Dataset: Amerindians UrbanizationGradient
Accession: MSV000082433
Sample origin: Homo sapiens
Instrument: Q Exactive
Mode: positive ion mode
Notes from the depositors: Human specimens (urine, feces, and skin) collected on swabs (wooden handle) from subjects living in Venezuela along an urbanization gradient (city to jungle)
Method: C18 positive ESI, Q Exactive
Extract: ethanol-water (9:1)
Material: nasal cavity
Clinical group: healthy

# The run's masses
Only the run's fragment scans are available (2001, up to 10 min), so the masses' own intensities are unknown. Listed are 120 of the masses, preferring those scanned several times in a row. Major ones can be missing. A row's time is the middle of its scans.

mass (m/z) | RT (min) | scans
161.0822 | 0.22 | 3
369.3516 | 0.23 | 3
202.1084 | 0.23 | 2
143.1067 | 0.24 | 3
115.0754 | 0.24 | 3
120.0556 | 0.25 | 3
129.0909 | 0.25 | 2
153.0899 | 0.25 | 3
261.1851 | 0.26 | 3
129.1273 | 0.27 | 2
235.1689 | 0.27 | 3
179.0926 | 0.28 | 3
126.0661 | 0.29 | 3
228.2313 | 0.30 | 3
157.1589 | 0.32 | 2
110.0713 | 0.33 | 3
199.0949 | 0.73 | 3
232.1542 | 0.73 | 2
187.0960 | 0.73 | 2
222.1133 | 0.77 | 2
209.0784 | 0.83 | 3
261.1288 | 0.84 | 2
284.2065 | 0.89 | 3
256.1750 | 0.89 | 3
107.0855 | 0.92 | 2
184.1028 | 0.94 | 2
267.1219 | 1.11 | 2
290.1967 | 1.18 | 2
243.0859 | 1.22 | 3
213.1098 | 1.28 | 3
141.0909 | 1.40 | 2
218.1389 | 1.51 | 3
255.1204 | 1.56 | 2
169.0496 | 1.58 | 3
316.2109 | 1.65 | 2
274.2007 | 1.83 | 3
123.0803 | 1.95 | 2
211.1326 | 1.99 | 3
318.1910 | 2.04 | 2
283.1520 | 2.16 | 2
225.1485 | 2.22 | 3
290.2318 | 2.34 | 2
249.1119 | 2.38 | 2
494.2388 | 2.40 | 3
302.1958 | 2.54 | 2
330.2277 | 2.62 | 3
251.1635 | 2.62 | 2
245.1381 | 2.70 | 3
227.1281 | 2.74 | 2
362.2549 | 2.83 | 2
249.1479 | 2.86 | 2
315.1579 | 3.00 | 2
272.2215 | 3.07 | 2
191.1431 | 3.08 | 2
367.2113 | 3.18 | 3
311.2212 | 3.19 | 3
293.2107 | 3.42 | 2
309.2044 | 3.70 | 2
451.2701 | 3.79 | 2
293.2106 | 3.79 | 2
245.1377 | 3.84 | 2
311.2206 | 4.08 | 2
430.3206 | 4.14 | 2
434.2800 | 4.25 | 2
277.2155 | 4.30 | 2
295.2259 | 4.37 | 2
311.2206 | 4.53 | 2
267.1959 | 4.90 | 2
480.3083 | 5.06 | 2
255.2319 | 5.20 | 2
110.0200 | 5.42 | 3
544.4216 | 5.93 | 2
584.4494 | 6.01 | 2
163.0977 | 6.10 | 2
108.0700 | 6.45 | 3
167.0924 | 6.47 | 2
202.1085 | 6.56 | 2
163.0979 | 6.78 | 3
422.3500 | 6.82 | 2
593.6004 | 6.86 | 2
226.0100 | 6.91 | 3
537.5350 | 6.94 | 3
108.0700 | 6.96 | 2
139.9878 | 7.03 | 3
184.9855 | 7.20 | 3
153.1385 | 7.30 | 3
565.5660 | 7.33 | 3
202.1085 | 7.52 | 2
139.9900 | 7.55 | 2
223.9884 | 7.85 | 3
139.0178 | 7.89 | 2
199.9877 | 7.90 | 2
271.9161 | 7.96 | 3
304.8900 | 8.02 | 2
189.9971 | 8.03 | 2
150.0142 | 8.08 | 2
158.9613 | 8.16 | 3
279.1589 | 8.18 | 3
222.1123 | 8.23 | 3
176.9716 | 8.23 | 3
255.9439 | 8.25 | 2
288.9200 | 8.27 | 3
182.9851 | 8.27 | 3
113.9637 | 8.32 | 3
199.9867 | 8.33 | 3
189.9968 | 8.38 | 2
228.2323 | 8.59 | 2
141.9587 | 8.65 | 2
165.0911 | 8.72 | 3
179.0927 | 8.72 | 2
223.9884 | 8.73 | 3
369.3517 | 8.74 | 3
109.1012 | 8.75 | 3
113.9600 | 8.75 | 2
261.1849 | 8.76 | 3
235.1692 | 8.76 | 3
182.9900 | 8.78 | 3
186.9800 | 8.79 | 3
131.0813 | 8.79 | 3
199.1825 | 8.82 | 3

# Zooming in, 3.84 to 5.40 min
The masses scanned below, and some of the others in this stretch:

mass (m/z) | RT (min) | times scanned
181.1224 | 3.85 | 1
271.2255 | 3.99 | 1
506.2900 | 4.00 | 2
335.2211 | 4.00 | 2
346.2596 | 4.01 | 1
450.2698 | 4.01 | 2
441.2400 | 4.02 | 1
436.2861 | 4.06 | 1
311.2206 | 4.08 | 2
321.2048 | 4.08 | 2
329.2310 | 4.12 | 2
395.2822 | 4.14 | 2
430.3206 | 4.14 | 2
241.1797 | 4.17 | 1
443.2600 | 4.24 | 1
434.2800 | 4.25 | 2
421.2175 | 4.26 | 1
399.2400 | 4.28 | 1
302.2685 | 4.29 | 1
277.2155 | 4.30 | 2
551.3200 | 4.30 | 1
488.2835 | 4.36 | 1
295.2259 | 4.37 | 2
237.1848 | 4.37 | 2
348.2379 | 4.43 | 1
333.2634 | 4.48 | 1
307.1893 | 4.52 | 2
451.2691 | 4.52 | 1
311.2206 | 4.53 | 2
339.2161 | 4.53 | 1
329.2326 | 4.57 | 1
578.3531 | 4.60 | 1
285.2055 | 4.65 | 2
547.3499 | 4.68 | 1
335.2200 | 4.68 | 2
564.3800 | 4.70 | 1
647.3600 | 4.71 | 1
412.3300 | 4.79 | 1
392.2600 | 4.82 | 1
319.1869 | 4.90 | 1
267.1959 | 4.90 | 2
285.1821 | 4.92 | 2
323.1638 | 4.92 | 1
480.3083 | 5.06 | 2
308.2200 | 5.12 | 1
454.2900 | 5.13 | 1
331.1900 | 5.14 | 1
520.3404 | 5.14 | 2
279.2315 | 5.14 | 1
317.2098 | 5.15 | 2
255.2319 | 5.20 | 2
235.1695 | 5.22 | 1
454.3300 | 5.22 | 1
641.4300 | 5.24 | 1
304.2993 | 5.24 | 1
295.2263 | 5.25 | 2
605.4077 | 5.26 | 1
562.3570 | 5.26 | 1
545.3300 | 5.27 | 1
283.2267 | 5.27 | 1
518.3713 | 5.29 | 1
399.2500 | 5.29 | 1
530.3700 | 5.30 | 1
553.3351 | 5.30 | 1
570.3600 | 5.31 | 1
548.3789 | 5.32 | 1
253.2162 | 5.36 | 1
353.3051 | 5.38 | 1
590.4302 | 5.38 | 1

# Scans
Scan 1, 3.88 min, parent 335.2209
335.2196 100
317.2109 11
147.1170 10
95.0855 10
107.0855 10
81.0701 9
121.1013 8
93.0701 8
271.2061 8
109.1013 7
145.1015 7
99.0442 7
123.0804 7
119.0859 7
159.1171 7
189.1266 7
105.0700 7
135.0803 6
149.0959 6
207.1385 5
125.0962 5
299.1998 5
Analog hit: Dihydroartemisinin | CC1CCC2C(C)C(O)OC3OC4(C)CCC1C32OO4 | [M+H-H2O]+ | delta +68.0626 | +C5H8. (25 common, 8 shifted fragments) Ion formula C20H31O4+. The formula is firmer than the structure.
Peaks:
81.0701 C6H9+
93.0701 C7H9+
95.0855 C7H11+
105.0700 C8H9+
107.0855 C8H11+
119.0859 C9H11+
135.0803 C9H11O+
145.1015 C11H13+ loss of C9H18O4
147.1170 C11H15+ loss of C9H16O4
149.0959 C10H13O+ loss of C10H18O3
159.1171 C12H15+ loss of C8H16O4
189.1266 C13H17O+ loss of C7H14O3
207.1385 C13H19O2+ loss of C7H12O2
271.2061 C19H27O+ loss of CH2O2 + H2O
299.1998 C20H27O2+ loss of 2 H2O
317.2109 C20H29O3+ loss of H2O
335.2196 C20H31O4+ precursor

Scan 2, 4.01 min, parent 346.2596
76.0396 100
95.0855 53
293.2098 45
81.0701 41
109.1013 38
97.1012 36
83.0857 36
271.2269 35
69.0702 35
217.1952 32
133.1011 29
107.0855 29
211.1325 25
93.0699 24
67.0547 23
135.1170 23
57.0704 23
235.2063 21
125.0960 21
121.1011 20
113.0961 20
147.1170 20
Ion C18H36NO5+, likely [M+H]+ of C18H35NO5; structure open.
Peaks:
57.0704 C4H9+
67.0547 C5H7+
69.0702 C5H9+
76.0396 C2H6NO2+
81.0701 C6H9+
83.0857 C6H11+
93.0699 C7H9+
95.0855 C7H11+
97.1012 C7H13+
107.0855 C8H11+
109.1013 C8H13+
113.0961 C7H13O+
135.1170 C10H15+
147.1170 C11H15+
217.1952 C16H25+
235.2063 C16H27O+
271.2269 C16H31O3+ loss of C2H5NO2
293.2098 C18H29O3+ loss of 2 H2O + NH3

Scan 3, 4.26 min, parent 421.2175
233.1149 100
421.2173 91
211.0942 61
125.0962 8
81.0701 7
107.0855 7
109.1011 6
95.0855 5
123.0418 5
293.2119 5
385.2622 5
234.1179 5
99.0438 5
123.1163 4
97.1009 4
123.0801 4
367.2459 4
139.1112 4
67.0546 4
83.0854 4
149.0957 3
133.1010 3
Ion C21H34NaO7+, likely [M+Na]+ of C21H34O7; structure open.
Peaks:
81.0701 C6H9+
95.0855 C7H11+
97.1009 C7H13+
99.0438 C5H7O2+
107.0855 C8H11+
109.1011 C8H13+
123.0418 C5H8NaO2+
123.1163 C9H15+
211.0942 C9H16NaO4+
233.1149 C12H18NaO3+ loss of C9H16O4
293.2119 C18H29O3+ loss of C3H5NaO4
421.2173 C21H34NaO7+ precursor

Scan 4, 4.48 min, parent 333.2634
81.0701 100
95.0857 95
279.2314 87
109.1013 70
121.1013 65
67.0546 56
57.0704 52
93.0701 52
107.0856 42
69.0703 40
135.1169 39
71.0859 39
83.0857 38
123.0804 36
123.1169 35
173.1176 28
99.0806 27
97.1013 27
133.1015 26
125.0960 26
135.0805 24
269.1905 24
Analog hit: FA 18:1;O2 | [M+H]+ | delta +18.0106 | +H2O. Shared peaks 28, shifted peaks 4. That gives C18H37O5+. Most simply water added: a hydrated form, or a less dehydrated ion of the same compound, position undetermined. The scaffold is a hypothesis.
Peaks:
57.0704 C4H9+
67.0546 C5H7+
69.0703 C5H9+
71.0859 C5H11+
81.0701 C6H9+
83.0857 C6H11+
93.0701 C7H9+
95.0857 C7H11+
97.1013 C7H13+
99.0806 C6H11O+
107.0856 C8H11+
109.1013 C8H13+
123.1169 C9H15+
135.0805 C9H11O+
135.1169 C10H15+
279.2314 C18H31O2+ loss of 3 H2O

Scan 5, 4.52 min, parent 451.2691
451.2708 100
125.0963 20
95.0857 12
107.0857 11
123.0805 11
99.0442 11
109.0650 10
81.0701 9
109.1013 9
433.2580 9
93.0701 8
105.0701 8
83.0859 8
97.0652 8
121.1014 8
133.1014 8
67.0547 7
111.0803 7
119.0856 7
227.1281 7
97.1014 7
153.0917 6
Tentative composition C25H39O7+. A better scan would help confirm this.
Peaks:
67.0547 C5H7+
81.0701 C6H9+
83.0859 C6H11+
93.0701 C7H9+
95.0857 C7H11+
97.0652 C6H9O+
97.1014 C7H13+
99.0442 C5H7O2+
105.0701 C8H9+
107.0857 C8H11+
109.0650 C7H9O+
109.1013 C8H13+
111.0803 C7H11O+
119.0856 C9H11+
153.0917 C9H13O2+
227.1281 C12H19O4+
433.2580 C25H37O6+ loss of H2O
451.2708 C25H39O7+ precursor

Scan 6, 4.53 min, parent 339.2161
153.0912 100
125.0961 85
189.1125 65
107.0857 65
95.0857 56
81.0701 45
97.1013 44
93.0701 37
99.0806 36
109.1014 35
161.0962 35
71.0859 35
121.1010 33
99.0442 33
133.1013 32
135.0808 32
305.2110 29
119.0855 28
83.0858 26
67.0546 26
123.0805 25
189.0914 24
Tentative composition C19H31O5+.
Peaks:
67.0546 C5H7+
71.0859 C5H11+
81.0701 C6H9+
83.0858 C6H11+
93.0701 C7H9+
95.0857 C7H11+
97.1013 C7H13+
99.0442 C5H7O2+
99.0806 C6H11O+
107.0857 C8H11+
109.1014 C8H13+
119.0855 C9H11+
135.0808 C9H11O+
153.0912 C9H13O2+ loss of C10H18O3
161.0962 C11H13O+ loss of C8H18O4
189.1125 C9H17O4+ loss of C10H14O

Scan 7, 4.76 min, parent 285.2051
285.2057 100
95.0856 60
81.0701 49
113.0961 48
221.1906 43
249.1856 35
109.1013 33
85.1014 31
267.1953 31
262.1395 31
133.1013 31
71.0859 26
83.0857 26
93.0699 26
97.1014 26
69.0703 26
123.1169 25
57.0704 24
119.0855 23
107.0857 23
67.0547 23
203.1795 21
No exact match. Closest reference: Nephromopsic acid, CCCCCCCCCCCCCC1OC(=O)C(C)C1C(=O)O ([M+H]+ 327.2530), shifted by -42.0470 (-C3H6). (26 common, 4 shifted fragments) So [M+H]+ of C16H28O4. The formula is firmer than the structure.
Peaks:
57.0704 C4H9+
67.0547 C5H7+
69.0703 C5H9+
71.0859 C5H11+
81.0701 C6H9+
83.0857 C6H11+
85.1014 C6H13+
93.0699 C7H9+ loss of C9H20O4
95.0856 C7H11+ loss of C9H18O4
97.1014 C7H13+ loss of C9H16O4
107.0857 C8H11+ loss of C8H18O4
109.1013 C8H13+ loss of C8H16O4
119.0855 C9H11+
123.1169 C9H15+ loss of C7H14O4
203.1795 C15H23+
221.1906 C15H25O+ loss of CH2O2 + H2O
249.1856 C16H25O2+ loss of 2 H2O
267.1953 C16H27O3+ loss of H2O
285.2057 C16H29O4+ precursor

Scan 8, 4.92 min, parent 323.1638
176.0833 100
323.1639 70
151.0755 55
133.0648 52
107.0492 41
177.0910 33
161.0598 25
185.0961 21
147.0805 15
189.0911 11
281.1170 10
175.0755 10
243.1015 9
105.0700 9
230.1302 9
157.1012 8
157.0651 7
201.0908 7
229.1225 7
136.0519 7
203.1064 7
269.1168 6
Precursor ion composition C21H23O3+; no structure assigned.
Peaks:
105.0700 C8H9+
107.0492 C7H7O+
133.0648 C9H9O+ loss of C12H14O2
147.0805 C10H11O+ loss of C11H12O2
151.0755 C9H11O2+ loss of C12H12O
157.0651 C11H9O+ loss of C10H14O2
157.1012 C12H13+ loss of C9H10O3
161.0598 C10H9O2+ loss of C11H14O
175.0755 C11H11O2+ loss of C10H12O
176.0833 C11H12O2+•
177.0910 C11H13O2+ loss of C10H10O
185.0961 C13H13O+ loss of C8H10O2
189.0911 C12H13O2+ loss of C9H10O
201.0908 C13H13O2+ loss of C8H10O
203.1064 C13H15O2+ loss of C8H8O
229.1225 C15H17O2+ loss of C6H6O
243.1015 C15H15O3+ loss of C6H8
269.1168 C17H17O3+ loss of C4H6
281.1170 C18H17O3+ loss of C3H6
323.1639 C21H23O3+ precursor

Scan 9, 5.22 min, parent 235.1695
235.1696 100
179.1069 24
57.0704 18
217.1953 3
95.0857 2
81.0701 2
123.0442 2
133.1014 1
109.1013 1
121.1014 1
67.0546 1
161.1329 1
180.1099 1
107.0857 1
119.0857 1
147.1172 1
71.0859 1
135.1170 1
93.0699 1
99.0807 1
Tentatively 3,5-Ditert-butyl-4-hydroxybenzaldehyde, CC(C)(C)c1cc(C=O)cc(C(C)(C)C)c1O or a related isomer (C15H22O2, [M+H]+).
Peaks:
57.0704 C4H9+ loss of C11H14O2
67.0546 C5H7+ loss of C10H16O2
81.0701 C6H9+ loss of C9H14O2
95.0857 C7H11+ loss of C8H12O2
107.0857 C8H11+ loss of C7H12O2
109.1013 C8H13+ loss of C7H10O2
119.0857 C9H11+ loss of C6H12O2
123.0442 C7H7O2+ loss of C8H16
147.1172 C11H15+ loss of C4H8O2
161.1329 C12H17+ loss of C3H6O2
179.1069 C11H15O2+ loss of C4H8
235.1696 C15H23O2+ precursor
Candidates for C15H22O2 [M+H]+, with the chance of each:
0.42 3,5-Ditert-butyl-4-hydroxybenzaldehyde, CC(C)(C)c1cc(C=O)cc(C(C)(C)C)c1O
0.06 3,5-Di-tert-butylsalicylaldehyde, CC(C)(C)c1cc(C=O)c(O)c(C(C)(C)C)c1
0.52 something else

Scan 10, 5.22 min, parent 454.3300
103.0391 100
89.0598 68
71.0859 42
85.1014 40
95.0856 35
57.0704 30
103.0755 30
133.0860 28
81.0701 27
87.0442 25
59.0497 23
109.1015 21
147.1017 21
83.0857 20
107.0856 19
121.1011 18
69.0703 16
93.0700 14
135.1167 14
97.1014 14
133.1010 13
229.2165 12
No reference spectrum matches. Candidate ion formulas, none certain: C24H44N3O5+ 0.12. Fragments with one fitting formula: 135.1167 C10H15+, 109.1015 C8H13+, 107.0856 C8H11+, 103.0755 C5H11O2+, 103.0391 C4H7O3+, 97.1014 C7H13+, 95.0856 C7H11+, 93.0700 C7H9+, 89.0598 C4H9O2+, 87.0442 C4H7O2+, 85.1014 C6H13+, 83.0857 C6H11+, 81.0701 C6H9+, 71.0859 C5H11+, 69.0703 C5H9+, 59.0497 C3H7O+, 57.0704 C4H9+. Commonly read as 89.0598 (polyethylene glycol unit), though other structures fit.

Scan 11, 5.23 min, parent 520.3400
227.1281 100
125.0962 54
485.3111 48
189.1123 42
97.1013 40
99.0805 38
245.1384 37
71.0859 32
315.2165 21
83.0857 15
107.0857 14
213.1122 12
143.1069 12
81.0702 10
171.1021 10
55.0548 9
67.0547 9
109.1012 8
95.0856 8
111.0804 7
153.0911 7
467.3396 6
Tentative composition C26H51NO7P+. A better scan would help confirm this.
Peaks:
55.0548 C4H7+
67.0547 C5H7+
71.0859 C5H11+
81.0702 C6H9+
83.0857 C6H11+
95.0856 C7H11+
97.1013 C7H13+
99.0805 C6H11O+
107.0857 C8H11+
109.1012 C8H13+
111.0804 C7H11O+
143.1069 C8H15O2+
153.0911 C9H13O2+
171.1021 C9H15O3+
189.1123 C9H17O4+
213.1122 C11H17O4+
227.1281 C12H19O4+

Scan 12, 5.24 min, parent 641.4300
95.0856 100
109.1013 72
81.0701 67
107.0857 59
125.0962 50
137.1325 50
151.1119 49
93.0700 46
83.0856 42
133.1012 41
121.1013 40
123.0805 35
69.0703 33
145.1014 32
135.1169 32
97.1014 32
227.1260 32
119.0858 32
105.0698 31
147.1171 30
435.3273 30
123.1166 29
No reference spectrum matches. No confident formula. Fragments with one fitting formula: 147.1171 C11H15+, 145.1014 C11H13+, 137.1325 C10H17+, 135.1169 C10H15+, 123.1166 C9H15+, 119.0858 C9H11+, 109.1013 C8H13+, 107.0857 C8H11+, 105.0698 C8H9+, 97.1014 C7H13+, 95.0856 C7H11+, 93.0700 C7H9+, 83.0856 C6H11+, 81.0701 C6H9+, 69.0703 C5H9+.

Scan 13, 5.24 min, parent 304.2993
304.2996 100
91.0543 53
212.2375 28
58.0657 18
Ion formula C21H38N+; adduct and structure open. Class: Benzene and substituted derivatives.
Peaks:
58.0657 C3H8N+
91.0543 C7H7+
212.2375 C14H30N+ loss of C7H8
304.2996 C21H38N+ precursor

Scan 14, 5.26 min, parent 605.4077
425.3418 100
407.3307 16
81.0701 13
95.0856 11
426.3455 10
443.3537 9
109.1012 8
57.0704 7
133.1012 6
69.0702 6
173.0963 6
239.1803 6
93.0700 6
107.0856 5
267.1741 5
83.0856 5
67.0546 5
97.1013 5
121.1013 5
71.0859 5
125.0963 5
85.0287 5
Tentative composition C35H57O8+.
Peaks:
57.0704 C4H9+
67.0546 C5H7+
69.0702 C5H9+
71.0859 C5H11+
81.0701 C6H9+
83.0856 C6H11+
85.0287 C4H5O2+
93.0700 C7H9+
95.0856 C7H11+
97.1013 C7H13+
107.0856 C8H11+
109.1012 C8H13+
173.0963 C12H13O+
239.1803 C18H23+
267.1741 C19H23O+
407.3307 C29H43O+ loss of C6H14O7
425.3418 C29H45O2+ loss of C6H12O6
443.3537 C29H47O3+ loss of C6H10O5

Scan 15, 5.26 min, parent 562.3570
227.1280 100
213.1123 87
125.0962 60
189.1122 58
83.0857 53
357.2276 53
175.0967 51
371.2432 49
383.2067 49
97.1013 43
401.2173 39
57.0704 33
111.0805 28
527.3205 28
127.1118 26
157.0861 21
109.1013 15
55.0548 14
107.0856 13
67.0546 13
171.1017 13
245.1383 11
Tentative composition C28H52NO10+.
Peaks:
55.0548 C4H7+
57.0704 C4H9+
67.0546 C5H7+
83.0857 C6H11+
97.1013 C7H13+
107.0856 C8H11+
109.1013 C8H13+
111.0805 C7H11O+
127.1118 C8H15O+
157.0861 C8H13O3+
171.1017 C9H15O3+
175.0967 C8H15O4+
189.1122 C9H17O4+
213.1123 C11H17O4+
227.1280 C12H19O4+
245.1383 C12H21O5+
357.2276 C19H33O6+
371.2432 C20H35O6+ loss of C8H17NO4
401.2173 C20H33O8+ loss of C8H19NO2
527.3205 C28H47O9+ loss of H2O + NH3

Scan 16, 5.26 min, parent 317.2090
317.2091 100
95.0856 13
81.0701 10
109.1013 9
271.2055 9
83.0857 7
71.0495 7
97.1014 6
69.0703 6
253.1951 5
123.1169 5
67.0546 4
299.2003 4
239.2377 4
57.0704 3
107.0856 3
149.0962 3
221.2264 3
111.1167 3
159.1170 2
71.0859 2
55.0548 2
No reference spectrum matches. No confident formula. Fragments with one fitting formula: 123.1169 C9H15+, 111.1167 C8H15+, 109.1013 C8H13+, 107.0856 C8H11+, 97.1014 C7H13+, 95.0856 C7H11+, 83.0857 C6H11+, 81.0701 C6H9+, 71.0859 C5H11+, 71.0495 C4H7O+, 69.0703 C5H9+, 67.0546 C5H7+, 57.0704 C4H9+, 55.0548 C4H7+.

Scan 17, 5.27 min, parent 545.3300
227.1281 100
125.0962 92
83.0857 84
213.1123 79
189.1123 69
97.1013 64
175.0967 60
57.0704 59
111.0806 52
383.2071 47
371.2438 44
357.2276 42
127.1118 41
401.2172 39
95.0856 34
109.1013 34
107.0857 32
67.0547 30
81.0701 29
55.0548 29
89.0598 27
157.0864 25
Tentative composition C28H49O10+.
Peaks:
55.0548 C4H7+
57.0704 C4H9+
67.0547 C5H7+
81.0701 C6H9+
83.0857 C6H11+
89.0598 C4H9O2+
95.0856 C7H11+
97.1013 C7H13+
107.0857 C8H11+
109.1013 C8H13+
111.0806 C7H11O+
127.1118 C8H15O+
157.0864 C8H13O3+
175.0967 C8H15O4+
189.1123 C9H17O4+
213.1123 C11H17O4+
227.1281 C12H19O4+
357.2276 C19H33O6+ loss of C9H16O4
371.2438 C20H35O6+ loss of C8H14O4
383.2071 C20H31O7+ loss of C8H18O3
401.2172 C20H33O8+ loss of C8H16O2

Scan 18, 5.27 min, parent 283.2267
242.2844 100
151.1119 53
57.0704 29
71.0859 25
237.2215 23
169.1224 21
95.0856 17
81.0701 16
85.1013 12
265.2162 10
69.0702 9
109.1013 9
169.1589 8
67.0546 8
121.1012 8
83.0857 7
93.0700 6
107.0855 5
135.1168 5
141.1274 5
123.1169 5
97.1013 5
Ion formula C17H31O3+; adduct and structure open.
Peaks:
57.0704 C4H9+
67.0546 C5H7+
69.0702 C5H9+
71.0859 C5H11+
81.0701 C6H9+
83.0857 C6H11+
85.1013 C6H13+ loss of C11H18O3
93.0700 C7H9+ loss of C10H22O3
95.0856 C7H11+ loss of C10H20O3
97.1013 C7H13+ loss of C10H18O3
107.0855 C8H11+ loss of C9H20O3
109.1013 C8H13+ loss of C9H18O3
123.1169 C9H15+ loss of C8H16O3
135.1168 C10H15+ loss of C7H16O3
141.1274 C9H17O+ loss of C8H14O2
151.1119 C10H15O+ loss of C7H16O2
169.1224 C10H17O2+ loss of C7H14O
169.1589 C11H21O+ loss of C6H10O2
237.2215 C16H29O+ loss of CH2O2
265.2162 C17H29O2+ loss of H2O

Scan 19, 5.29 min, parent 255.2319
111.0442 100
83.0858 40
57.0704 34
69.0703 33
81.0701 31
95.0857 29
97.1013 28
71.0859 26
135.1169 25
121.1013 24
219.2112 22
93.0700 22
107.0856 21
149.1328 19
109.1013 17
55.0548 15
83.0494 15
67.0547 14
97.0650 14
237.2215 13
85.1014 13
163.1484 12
Ion formula C16H31O2+; adduct and structure open. Class: Fatty Acyls.
Peaks:
55.0548 C4H7+
57.0704 C4H9+ loss of C12H22O2
67.0547 C5H7+ loss of C11H24O2
69.0703 C5H9+ loss of C11H22O2
71.0859 C5H11+ loss of C11H20O2
81.0701 C6H9+ loss of C10H22O2
83.0494 C5H7O+ loss of C11H24O
83.0858 C6H11+ loss of C10H20O2
85.1014 C6H13+ loss of C10H18O2
93.0700 C7H9+
95.0857 C7H11+ loss of C9H20O2
97.0650 C6H9O+ loss of C10H22O
97.1013 C7H13+ loss of C9H18O2
107.0856 C8H11+
109.1013 C8H13+ loss of C8H18O2
135.1169 C10H15+
219.2112 C16H27+ loss of 2 H2O
237.2215 C16H29O+ loss of H2O

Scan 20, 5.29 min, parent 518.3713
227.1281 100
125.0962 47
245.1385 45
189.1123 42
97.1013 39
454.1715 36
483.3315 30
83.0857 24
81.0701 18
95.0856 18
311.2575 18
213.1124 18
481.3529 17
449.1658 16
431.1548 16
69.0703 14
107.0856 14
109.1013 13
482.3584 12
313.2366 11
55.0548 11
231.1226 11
Tentative composition C27H52NO8+.
Peaks:
55.0548 C4H7+
69.0703 C5H9+
81.0701 C6H9+
83.0857 C6H11+
95.0856 C7H11+
97.1013 C7H13+
107.0856 C8H11+
109.1013 C8H13+
189.1123 C9H17O4+
213.1124 C11H17O4+
227.1281 C12H19O4+
231.1226 C11H19O5+
245.1385 C12H21O5+
311.2575 C19H35O3+
313.2366 C18H33O4+
483.3315 C27H47O7+ loss of H2O + NH3

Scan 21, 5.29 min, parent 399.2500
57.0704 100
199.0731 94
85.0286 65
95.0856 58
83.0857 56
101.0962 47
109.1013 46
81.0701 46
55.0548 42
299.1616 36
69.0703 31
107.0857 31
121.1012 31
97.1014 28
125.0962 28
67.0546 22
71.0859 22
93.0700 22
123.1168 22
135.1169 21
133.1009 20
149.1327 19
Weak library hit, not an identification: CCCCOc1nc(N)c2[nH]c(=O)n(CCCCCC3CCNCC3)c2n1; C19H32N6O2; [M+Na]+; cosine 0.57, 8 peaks. No confident formula. Fragments with one fitting formula: 149.1327 C11H17+, 135.1169 C10H15+, 123.1168 C9H15+, 109.1013 C8H13+, 107.0857 C8H11+, 97.1014 C7H13+, 95.0856 C7H11+, 93.0700 C7H9+, 85.0286 C4H5O2+, 83.0857 C6H11+, 81.0701 C6H9+, 71.0859 C5H11+, 69.0703 C5H9+, 67.0546 C5H7+, 57.0704 C4H9+, 55.0548 C4H7+.

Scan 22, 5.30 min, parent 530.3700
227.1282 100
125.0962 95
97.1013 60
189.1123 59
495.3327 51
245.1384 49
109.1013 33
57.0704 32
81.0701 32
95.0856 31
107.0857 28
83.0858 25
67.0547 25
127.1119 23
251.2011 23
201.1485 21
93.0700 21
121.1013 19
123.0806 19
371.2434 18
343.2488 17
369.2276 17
Tentative composition C28H52NO8+. This ion alone may not settle the call.
Peaks:
57.0704 C4H9+
67.0547 C5H7+
81.0701 C6H9+
83.0858 C6H11+
93.0700 C7H9+
95.0856 C7H11+
97.1013 C7H13+
107.0857 C8H11+
109.1013 C8H13+
127.1119 C8H15O+
189.1123 C9H17O4+
201.1485 C11H21O3+
227.1282 C12H19O4+
245.1384 C12H21O5+
251.2011 C16H27O2+
343.2488 C19H35O5+ loss of C9H17NO3
369.2276 C20H33O6+ loss of C8H19NO2
371.2434 C20H35O6+ loss of C8H17NO2
495.3327 C28H47O7+ loss of H2O + NH3

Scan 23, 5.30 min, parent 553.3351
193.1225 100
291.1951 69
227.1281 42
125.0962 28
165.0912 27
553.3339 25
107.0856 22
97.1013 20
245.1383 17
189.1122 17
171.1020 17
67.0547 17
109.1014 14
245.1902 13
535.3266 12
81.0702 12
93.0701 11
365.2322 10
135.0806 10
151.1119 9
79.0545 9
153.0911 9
Tentative composition C28H50NaO9+.
Peaks:
67.0547 C5H7+
79.0545 C6H7+
81.0702 C6H9+
93.0701 C7H9+
97.1013 C7H13+
107.0856 C8H11+
109.1014 C8H13+
135.0806 C9H11O+
151.1119 C10H15O+
153.0911 C9H13O2+
165.0912 C10H13O2+
171.1020 C9H15O3+
189.1122 C9H17O4+
193.1225 C12H17O2+
227.1281 C12H19O4+
245.1383 C12H21O5+
245.1902 C17H25O+
291.1951 C18H27O3+
535.3266 C28H48NaO8+ loss of H2O
553.3339 C28H50NaO9+ precursor

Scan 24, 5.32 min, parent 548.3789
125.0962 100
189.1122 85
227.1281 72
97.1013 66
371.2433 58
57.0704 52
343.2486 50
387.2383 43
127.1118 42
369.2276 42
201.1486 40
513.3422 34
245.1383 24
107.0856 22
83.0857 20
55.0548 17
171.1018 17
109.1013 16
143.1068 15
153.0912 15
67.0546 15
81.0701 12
Tentative composition C28H54NO9+.
Peaks:
55.0548 C4H7+
57.0704 C4H9+
67.0546 C5H7+
81.0701 C6H9+
83.0857 C6H11+
97.1013 C7H13+
107.0856 C8H11+
109.1013 C8H13+
127.1118 C8H15O+
143.1068 C8H15O2+
153.0912 C9H13O2+
171.1018 C9H15O3+
189.1122 C9H17O4+
201.1486 C11H21O3+
227.1281 C12H19O4+
245.1383 C12H21O5+
343.2486 C19H35O5+
371.2433 C20H35O6+ loss of C8H19NO3
387.2383 C20H35O7+ loss of C8H19NO2
513.3422 C28H49O8+ loss of H2O + NH3

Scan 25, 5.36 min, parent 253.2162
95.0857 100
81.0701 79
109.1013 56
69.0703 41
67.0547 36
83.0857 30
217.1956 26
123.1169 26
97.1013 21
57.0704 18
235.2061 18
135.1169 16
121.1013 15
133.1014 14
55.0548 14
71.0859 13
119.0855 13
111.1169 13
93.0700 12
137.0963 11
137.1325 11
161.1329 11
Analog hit: FA 18:2;O | [M+H-H2O]+ | delta -26.0157 | -C2H2. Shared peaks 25, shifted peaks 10. Ion formula C16H29O2+. The formula is firmer than the structure.
Peaks:
55.0548 C4H7+ loss of C12H22O2
57.0704 C4H9+ loss of C12H20O2
67.0547 C5H7+ loss of C11H22O2
69.0703 C5H9+ loss of C11H20O2
71.0859 C5H11+ loss of C11H18O2
81.0701 C6H9+ loss of C10H20O2
83.0857 C6H11+ loss of C10H18O2
93.0700 C7H9+ loss of C9H20O2
95.0857 C7H11+ loss of C9H18O2
97.1013 C7H13+ loss of C9H16O2
109.1013 C8H13+ loss of C8H16O2
111.1169 C8H15+ loss of C8H14O2
119.0855 C9H11+
123.1169 C9H15+ loss of C7H14O2
135.1169 C10H15+ loss of C6H14O2
137.0963 C9H13O+ loss of C7H16O
137.1325 C10H17+ loss of C6H12O2
217.1956 C16H25+ loss of 2 H2O
235.2061 C16H27O+ loss of H2O

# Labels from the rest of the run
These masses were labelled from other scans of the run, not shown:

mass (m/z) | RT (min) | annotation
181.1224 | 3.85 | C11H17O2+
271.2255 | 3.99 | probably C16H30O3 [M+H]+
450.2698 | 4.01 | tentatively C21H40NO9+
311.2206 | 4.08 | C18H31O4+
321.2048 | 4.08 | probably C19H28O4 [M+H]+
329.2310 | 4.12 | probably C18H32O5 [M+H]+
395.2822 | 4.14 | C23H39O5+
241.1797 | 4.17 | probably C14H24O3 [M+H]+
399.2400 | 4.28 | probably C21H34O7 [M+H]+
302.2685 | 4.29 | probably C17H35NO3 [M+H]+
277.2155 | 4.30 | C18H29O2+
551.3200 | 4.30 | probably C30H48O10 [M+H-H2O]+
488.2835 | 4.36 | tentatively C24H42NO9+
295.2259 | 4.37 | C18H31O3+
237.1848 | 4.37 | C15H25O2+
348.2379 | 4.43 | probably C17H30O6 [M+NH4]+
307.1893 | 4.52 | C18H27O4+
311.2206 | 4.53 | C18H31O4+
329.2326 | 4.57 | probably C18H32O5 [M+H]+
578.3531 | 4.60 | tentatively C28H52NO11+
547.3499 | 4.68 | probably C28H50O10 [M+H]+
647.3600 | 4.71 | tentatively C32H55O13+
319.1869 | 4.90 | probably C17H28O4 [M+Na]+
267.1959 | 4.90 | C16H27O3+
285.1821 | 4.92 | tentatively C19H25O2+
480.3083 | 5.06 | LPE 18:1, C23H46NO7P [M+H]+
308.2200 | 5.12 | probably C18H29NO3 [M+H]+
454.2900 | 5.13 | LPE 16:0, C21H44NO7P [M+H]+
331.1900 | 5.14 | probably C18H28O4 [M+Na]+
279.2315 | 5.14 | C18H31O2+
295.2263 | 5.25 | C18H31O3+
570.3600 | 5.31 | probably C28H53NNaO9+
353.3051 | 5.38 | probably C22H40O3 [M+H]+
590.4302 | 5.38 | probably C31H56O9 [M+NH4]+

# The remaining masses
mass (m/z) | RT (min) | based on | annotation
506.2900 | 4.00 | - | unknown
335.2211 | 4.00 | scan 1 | C20H31O4+
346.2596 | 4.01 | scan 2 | probably C18H35NO5 [M+H]+
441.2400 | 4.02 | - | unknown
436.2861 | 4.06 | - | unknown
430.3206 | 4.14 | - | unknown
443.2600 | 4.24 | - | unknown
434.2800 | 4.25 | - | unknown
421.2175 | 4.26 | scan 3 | probably C21H34O7 [M+Na]+
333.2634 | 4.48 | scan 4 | C18H37O5+
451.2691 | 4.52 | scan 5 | tentatively C25H39O7+
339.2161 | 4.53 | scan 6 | tentatively C19H31O5+
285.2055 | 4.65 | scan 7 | probably C16H28O4 [M+H]+
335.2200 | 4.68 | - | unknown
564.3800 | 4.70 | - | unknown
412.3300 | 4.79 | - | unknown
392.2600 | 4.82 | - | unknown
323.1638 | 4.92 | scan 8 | C21H23O3+
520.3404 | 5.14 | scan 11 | tentatively C26H51NO7P+
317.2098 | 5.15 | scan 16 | unknown
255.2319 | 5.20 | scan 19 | C16H31O2+
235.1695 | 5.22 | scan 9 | tentatively 3,5-Ditert-butyl-4-hydroxybenzaldehyde or an isomer, C15H22O2 [M+H]+, usually a lab contaminant
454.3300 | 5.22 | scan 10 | unknown
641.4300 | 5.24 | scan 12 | unknown
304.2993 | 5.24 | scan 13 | C21H38N+
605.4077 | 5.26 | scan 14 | tentatively C35H57O8+
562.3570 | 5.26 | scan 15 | tentatively C28H52NO10+
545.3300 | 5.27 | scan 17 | tentatively C28H49O10+
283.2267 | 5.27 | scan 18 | C17H31O3+
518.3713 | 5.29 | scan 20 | tentatively C27H52NO8+
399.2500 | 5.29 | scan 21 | unknown
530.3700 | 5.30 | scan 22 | tentatively C28H52NO8+
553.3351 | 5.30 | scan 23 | tentatively C28H50NaO9+
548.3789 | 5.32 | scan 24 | tentatively C28H54NO9+
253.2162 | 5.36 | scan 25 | C16H29O2+